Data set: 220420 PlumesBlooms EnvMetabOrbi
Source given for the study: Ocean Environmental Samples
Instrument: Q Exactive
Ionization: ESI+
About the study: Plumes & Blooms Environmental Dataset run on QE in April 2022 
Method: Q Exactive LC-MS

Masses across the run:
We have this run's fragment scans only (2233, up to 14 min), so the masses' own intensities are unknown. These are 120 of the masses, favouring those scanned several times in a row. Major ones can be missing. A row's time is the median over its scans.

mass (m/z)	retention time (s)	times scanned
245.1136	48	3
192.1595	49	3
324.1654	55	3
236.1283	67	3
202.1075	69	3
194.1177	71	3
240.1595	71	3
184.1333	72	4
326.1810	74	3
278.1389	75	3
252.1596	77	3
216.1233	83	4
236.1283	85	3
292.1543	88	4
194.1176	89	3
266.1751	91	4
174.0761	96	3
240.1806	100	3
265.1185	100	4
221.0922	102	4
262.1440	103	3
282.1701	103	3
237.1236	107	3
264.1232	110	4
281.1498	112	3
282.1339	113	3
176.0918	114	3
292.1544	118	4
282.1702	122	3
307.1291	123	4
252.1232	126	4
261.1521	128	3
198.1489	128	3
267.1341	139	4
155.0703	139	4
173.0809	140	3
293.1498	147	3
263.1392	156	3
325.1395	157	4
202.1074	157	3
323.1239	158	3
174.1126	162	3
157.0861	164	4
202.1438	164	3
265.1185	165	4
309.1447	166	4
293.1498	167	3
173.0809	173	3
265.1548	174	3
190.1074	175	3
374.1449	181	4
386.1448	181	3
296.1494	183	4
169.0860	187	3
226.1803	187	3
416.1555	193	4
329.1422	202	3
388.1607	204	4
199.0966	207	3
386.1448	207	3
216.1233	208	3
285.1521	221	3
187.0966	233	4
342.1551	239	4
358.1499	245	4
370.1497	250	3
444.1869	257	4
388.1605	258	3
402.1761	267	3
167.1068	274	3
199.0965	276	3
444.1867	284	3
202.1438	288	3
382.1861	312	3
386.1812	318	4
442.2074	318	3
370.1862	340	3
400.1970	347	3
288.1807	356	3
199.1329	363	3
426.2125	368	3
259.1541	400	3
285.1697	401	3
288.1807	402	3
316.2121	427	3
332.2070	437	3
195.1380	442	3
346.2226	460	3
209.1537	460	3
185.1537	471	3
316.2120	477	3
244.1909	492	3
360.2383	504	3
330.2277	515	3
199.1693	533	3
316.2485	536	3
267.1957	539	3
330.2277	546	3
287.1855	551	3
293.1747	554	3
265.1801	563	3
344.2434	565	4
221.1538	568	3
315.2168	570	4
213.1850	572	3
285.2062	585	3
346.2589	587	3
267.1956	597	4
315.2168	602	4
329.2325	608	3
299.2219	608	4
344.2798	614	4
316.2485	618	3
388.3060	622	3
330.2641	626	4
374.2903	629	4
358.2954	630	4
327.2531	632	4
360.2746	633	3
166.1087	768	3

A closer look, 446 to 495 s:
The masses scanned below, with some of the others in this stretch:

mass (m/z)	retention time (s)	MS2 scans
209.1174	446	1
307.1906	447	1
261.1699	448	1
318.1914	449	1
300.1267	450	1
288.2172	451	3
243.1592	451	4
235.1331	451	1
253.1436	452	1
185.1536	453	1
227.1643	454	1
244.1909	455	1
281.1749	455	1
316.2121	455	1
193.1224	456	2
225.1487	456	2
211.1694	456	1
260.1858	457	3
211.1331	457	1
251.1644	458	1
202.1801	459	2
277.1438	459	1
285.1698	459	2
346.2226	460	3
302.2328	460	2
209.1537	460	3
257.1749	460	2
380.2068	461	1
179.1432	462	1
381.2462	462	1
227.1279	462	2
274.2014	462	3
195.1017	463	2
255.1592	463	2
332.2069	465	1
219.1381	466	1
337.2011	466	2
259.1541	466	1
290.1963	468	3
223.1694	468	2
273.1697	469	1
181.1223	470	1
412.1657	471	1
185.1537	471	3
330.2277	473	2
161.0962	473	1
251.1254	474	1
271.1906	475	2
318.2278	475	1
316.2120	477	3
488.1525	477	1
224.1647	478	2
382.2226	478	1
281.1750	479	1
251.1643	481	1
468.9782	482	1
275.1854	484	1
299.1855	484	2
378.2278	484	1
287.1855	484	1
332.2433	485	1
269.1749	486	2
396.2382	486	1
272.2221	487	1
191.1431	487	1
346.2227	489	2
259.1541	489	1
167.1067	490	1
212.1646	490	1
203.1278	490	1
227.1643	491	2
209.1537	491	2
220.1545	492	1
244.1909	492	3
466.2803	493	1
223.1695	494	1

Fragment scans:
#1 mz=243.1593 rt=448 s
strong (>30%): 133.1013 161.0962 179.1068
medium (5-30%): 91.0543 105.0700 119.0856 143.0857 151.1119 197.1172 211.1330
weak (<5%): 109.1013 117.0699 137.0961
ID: C13H23O4+; most likely C13H22O4 as [M+H]+. No structure assigned.
Possible structures for C13H22O4 [M+H]+ (probability):
- 0.14 dimethyl undec-3-enedioate, COC(=O)CC=CCCCCCCC(=O)OC
- 0.05 dimethyl 5-methylidenedecanedioate, C=C(CCCCC(=O)OC)CCCC(=O)OC
- 0.81 other

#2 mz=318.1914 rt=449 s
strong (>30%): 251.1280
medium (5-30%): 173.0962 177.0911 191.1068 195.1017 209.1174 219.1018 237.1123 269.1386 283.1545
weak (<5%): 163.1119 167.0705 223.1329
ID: C15H28NO6+; most likely C15H24O6 as [M+NH4]+. No structure assigned.

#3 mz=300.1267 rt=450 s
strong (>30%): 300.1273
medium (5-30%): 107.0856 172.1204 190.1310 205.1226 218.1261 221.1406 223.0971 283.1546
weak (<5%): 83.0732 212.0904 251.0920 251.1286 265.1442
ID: Small ions: 107.0856 C8H11+.

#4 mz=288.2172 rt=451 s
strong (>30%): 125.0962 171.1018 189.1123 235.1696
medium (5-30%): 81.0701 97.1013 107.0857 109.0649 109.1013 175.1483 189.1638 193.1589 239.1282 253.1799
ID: Ion formula C15H30NO4+; adduct and structure open.

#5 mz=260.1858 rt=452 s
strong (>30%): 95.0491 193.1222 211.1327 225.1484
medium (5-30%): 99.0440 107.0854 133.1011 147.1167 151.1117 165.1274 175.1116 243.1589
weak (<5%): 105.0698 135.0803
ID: Ion formula C13H26NO4+; adduct and structure open.

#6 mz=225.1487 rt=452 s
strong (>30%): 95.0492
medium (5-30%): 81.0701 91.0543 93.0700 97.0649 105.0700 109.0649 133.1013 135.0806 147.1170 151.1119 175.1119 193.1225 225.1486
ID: Ion formula C13H21O3+; adduct and structure open.

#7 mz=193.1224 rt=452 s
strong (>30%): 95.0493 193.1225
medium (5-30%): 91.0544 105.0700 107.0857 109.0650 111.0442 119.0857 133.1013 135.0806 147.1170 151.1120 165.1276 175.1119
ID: Ion formula C12H17O2+; adduct and structure open.

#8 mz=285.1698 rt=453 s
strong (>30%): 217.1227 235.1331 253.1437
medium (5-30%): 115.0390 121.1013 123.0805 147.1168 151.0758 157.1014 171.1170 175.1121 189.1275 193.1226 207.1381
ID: C15H25O5+; most likely C15H24O5 as [M+H]+. No structure assigned.

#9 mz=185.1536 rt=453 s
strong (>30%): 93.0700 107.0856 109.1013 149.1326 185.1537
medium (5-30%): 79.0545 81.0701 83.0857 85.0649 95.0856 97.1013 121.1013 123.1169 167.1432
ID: Ion formula C11H21O2+; adduct and structure open.

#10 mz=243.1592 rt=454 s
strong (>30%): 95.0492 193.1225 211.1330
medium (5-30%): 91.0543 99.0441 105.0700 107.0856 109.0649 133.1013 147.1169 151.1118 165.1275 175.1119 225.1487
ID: Ion formula C13H23O4+; adduct and structure open.

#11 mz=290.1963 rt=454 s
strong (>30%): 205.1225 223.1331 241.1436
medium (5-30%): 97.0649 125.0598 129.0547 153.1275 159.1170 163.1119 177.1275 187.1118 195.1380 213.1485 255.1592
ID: Ion formula C14H28NO5+; adduct and structure open.

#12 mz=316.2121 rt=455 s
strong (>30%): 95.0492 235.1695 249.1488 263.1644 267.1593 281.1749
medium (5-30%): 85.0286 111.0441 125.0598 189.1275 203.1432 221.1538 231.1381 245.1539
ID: Ion formula C16H30NO5+; adduct and structure open.

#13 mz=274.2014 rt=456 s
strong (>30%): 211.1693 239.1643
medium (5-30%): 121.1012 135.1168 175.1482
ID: Ion formula C14H28NO4+; adduct and structure open. Likely class: Fatty Acyls.

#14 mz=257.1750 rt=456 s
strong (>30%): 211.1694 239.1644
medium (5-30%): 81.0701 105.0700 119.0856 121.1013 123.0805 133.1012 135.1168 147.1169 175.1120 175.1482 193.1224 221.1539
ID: Ion formula C14H25O4+; adduct and structure open.

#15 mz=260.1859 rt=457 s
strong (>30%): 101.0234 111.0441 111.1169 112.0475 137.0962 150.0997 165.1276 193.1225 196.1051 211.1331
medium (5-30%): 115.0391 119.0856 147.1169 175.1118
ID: C13H26NO4+; most likely C13H22O4 as [M+NH4]+. No structure assigned.

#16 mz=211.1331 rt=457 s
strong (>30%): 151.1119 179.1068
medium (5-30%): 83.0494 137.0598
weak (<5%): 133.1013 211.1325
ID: Ion formula C12H19O3+; adduct and structure open.

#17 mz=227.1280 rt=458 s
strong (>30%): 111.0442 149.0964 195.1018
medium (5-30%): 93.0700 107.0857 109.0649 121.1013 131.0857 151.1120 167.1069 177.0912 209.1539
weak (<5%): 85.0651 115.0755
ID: Ion formula C12H19O4+; adduct and structure open.

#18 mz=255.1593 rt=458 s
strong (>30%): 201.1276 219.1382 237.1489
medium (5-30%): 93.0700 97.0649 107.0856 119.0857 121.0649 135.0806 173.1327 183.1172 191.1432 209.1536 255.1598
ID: C14H23O4+; most likely C14H22O4 as [M+H]+. No structure assigned.

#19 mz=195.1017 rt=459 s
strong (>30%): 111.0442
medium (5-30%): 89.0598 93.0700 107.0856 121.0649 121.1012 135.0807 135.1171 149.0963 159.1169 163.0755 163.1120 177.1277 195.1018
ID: Ion formula C11H15O3+; adduct and structure open.

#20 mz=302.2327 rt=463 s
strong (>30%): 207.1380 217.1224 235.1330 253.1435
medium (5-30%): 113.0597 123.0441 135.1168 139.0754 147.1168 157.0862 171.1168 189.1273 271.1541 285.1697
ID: Ion formula C16H32NO4+; adduct and structure open. A better scan would help confirm this. Some main peaks are unassigned, so the spectrum may be mixed.

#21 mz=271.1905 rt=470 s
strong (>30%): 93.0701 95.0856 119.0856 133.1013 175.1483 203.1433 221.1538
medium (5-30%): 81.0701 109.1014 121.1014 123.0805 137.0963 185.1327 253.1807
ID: Mass differences fit H2O to 253.1807. C15H27O4+; most likely C15H26O4 as [M+H]+. No structure assigned. A better scan would help confirm this.

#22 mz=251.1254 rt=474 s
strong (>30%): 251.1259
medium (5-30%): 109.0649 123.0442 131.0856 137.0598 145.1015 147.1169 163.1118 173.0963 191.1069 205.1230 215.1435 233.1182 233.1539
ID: C12H20NaO4+; most likely C12H20O4 as [M+Na]+. No structure assigned.

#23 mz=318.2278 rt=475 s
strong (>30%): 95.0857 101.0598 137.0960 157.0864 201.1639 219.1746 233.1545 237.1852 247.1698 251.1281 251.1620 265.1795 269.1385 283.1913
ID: Mass differences fit H2O + NH3 to 283.1913. Best ion formula, uncertain: C16H32NO5+.

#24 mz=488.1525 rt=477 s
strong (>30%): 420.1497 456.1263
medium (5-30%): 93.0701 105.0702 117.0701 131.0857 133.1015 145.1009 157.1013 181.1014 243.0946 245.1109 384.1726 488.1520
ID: Mass differences fit CH4O to 456.1263. Small ions: 145.1009 C11H13+, 133.1015 C10H13+, 131.0857 C10H11+, 117.0701 C9H9+, 93.0701 C7H9+.

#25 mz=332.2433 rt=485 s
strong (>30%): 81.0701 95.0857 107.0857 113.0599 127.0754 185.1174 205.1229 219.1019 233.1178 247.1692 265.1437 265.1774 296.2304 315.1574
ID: Best ion formula, uncertain: C17H34NO5+. This ion alone may not settle the call.

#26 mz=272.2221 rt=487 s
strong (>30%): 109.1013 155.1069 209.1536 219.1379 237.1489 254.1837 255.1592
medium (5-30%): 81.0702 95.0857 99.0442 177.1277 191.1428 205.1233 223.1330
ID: C15H30NO3+; most likely C15H26O3 as [M+NH4]+. No structure assigned.

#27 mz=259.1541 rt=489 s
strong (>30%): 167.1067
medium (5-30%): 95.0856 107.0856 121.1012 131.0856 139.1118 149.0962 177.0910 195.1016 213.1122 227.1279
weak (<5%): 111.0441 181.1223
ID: Mass differences fit C2H6O to 213.1122. Tentatively dimethyl 4-oxoundecanedioate, COC(=O)CCCCCCC(=O)CCC(=O)OC or a related isomer (C13H22O5, [M+H]+).
Possible structures for C13H22O5 [M+H]+ (probability):
- 0.14 dimethyl 4-oxoundecanedioate, COC(=O)CCCCCCC(=O)CCC(=O)OC
- 0.86 other

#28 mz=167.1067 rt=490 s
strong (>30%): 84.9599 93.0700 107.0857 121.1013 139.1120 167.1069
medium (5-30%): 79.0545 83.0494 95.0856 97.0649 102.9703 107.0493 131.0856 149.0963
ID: Mass differences fit H2O to 149.0963, CO to 139.1120, CH2O2 to 121.1013, C2H4O2 to 107.0857. Ion formula C10H15O2+; adduct and structure open.

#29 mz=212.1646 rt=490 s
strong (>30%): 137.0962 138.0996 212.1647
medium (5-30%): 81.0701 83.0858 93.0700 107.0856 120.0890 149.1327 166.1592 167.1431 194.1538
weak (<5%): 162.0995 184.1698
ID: Mass differences fit CH2O2 to 166.1592. Ion formula C12H22NO2+; adduct and structure open.

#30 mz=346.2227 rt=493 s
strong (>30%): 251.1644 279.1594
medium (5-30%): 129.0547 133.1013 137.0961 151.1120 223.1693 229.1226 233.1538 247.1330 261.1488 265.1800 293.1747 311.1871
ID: C17H32NO6+; most likely C17H28O6 as [M+NH4]+. No structure assigned.

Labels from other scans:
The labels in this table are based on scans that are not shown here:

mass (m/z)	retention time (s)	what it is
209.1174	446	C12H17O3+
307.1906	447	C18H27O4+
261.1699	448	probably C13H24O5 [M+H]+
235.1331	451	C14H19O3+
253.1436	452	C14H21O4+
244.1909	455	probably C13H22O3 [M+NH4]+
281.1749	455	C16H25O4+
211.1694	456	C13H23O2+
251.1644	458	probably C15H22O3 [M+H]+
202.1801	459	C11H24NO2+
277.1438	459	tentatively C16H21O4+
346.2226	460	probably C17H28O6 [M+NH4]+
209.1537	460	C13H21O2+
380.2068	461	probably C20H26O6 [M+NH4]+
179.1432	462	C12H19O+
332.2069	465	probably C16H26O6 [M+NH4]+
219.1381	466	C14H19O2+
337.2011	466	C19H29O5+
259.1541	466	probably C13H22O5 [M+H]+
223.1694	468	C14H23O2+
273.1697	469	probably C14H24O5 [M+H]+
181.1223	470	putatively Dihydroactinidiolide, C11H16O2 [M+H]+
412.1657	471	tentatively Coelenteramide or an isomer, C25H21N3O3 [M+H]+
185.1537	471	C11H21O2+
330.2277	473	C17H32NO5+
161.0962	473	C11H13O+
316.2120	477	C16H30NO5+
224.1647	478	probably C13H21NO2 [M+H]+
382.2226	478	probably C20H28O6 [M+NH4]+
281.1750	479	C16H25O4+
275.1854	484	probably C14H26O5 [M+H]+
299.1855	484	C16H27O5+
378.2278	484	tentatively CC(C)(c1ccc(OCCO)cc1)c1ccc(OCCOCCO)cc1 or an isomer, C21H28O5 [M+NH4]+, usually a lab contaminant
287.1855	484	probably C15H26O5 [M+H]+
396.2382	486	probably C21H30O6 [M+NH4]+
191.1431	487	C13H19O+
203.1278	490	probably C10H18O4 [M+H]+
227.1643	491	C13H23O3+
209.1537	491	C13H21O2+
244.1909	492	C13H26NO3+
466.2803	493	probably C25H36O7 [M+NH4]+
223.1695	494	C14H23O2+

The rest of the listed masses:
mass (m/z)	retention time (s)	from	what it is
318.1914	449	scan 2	probably C15H24O6 [M+NH4]+
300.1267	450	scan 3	unknown
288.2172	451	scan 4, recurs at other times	C15H30NO4+ (perhaps background, or a peak's tail)
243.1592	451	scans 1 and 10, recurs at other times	probably C13H22O4 [M+H]+ (perhaps background, or a peak's tail)
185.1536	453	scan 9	C11H21O2+
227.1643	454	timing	probably [M+H]+ of the molecule that gives 244.1909 (C13H22O3)
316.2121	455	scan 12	C16H30NO5+
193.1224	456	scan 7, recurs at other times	C12H17O2+ (perhaps background, or a peak's tail)
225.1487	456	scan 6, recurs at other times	C13H21O3+ (perhaps background, or a peak's tail)
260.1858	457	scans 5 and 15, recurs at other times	probably C13H22O4 [M+NH4]+ (perhaps background, or a peak's tail)
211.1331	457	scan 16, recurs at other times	C12H19O3+ (perhaps background, or a peak's tail)
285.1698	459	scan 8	probably C15H24O5 [M+H]+
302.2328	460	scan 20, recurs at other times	probably C16H32NO4+ (the spectrum may be mixed) (perhaps background, or a peak's tail)
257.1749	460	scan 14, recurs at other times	C14H25O4+ (perhaps background, or a peak's tail)
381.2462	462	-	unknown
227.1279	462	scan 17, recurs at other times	C12H19O4+ (perhaps background, or a peak's tail)
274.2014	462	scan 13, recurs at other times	C14H28NO4+ (perhaps background, or a peak's tail)
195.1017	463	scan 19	C11H15O3+
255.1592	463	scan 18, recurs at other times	probably C14H22O4 [M+H]+ (perhaps background, or a peak's tail)
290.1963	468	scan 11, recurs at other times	C14H28NO5+ (perhaps background, or a peak's tail)
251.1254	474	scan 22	probably C12H20O4 [M+Na]+
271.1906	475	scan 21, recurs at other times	probably C15H26O4 [M+H]+ (perhaps background, or a peak's tail)
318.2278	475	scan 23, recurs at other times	tentatively C16H32NO5+ (perhaps background, or a peak's tail)
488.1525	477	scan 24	unknown
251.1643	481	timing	probably [M+H-2H2O]+ of the molecule that gives 287.1855 (C15H26O5)
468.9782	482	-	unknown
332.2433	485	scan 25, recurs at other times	tentatively C17H34NO5+ (perhaps background, or a peak's tail)
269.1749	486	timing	probably [M+H-H2O]+ of the molecule that gives 287.1855 (C15H26O5)
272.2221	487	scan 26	probably C15H26O3 [M+NH4]+
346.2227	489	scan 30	probably C17H28O6 [M+NH4]+
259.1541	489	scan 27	tentatively dimethyl 4-oxoundecanedioate or an isomer, C13H22O5 [M+H]+
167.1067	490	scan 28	C10H15O2+
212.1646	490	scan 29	probably C12H22NO2+
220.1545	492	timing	probably [M+NH4]+ of the molecule that gives 203.1278 (C10H18O4)

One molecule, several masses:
- At 455 s, 2 masses probably come from one molecule, C13H22O3: 244.1909 [M+NH4]+ and 227.1643 [M+H]+.
- At 484 s, 3 masses probably come from one molecule, C15H26O5: 287.1855 [M+H]+, 269.1749 [M+H-H2O]+ and 251.1643 [M+H-2H2O]+.
- At 490 s, 2 masses probably come from one molecule, C10H18O4: 203.1278 [M+H]+ and 220.1545 [M+NH4]+.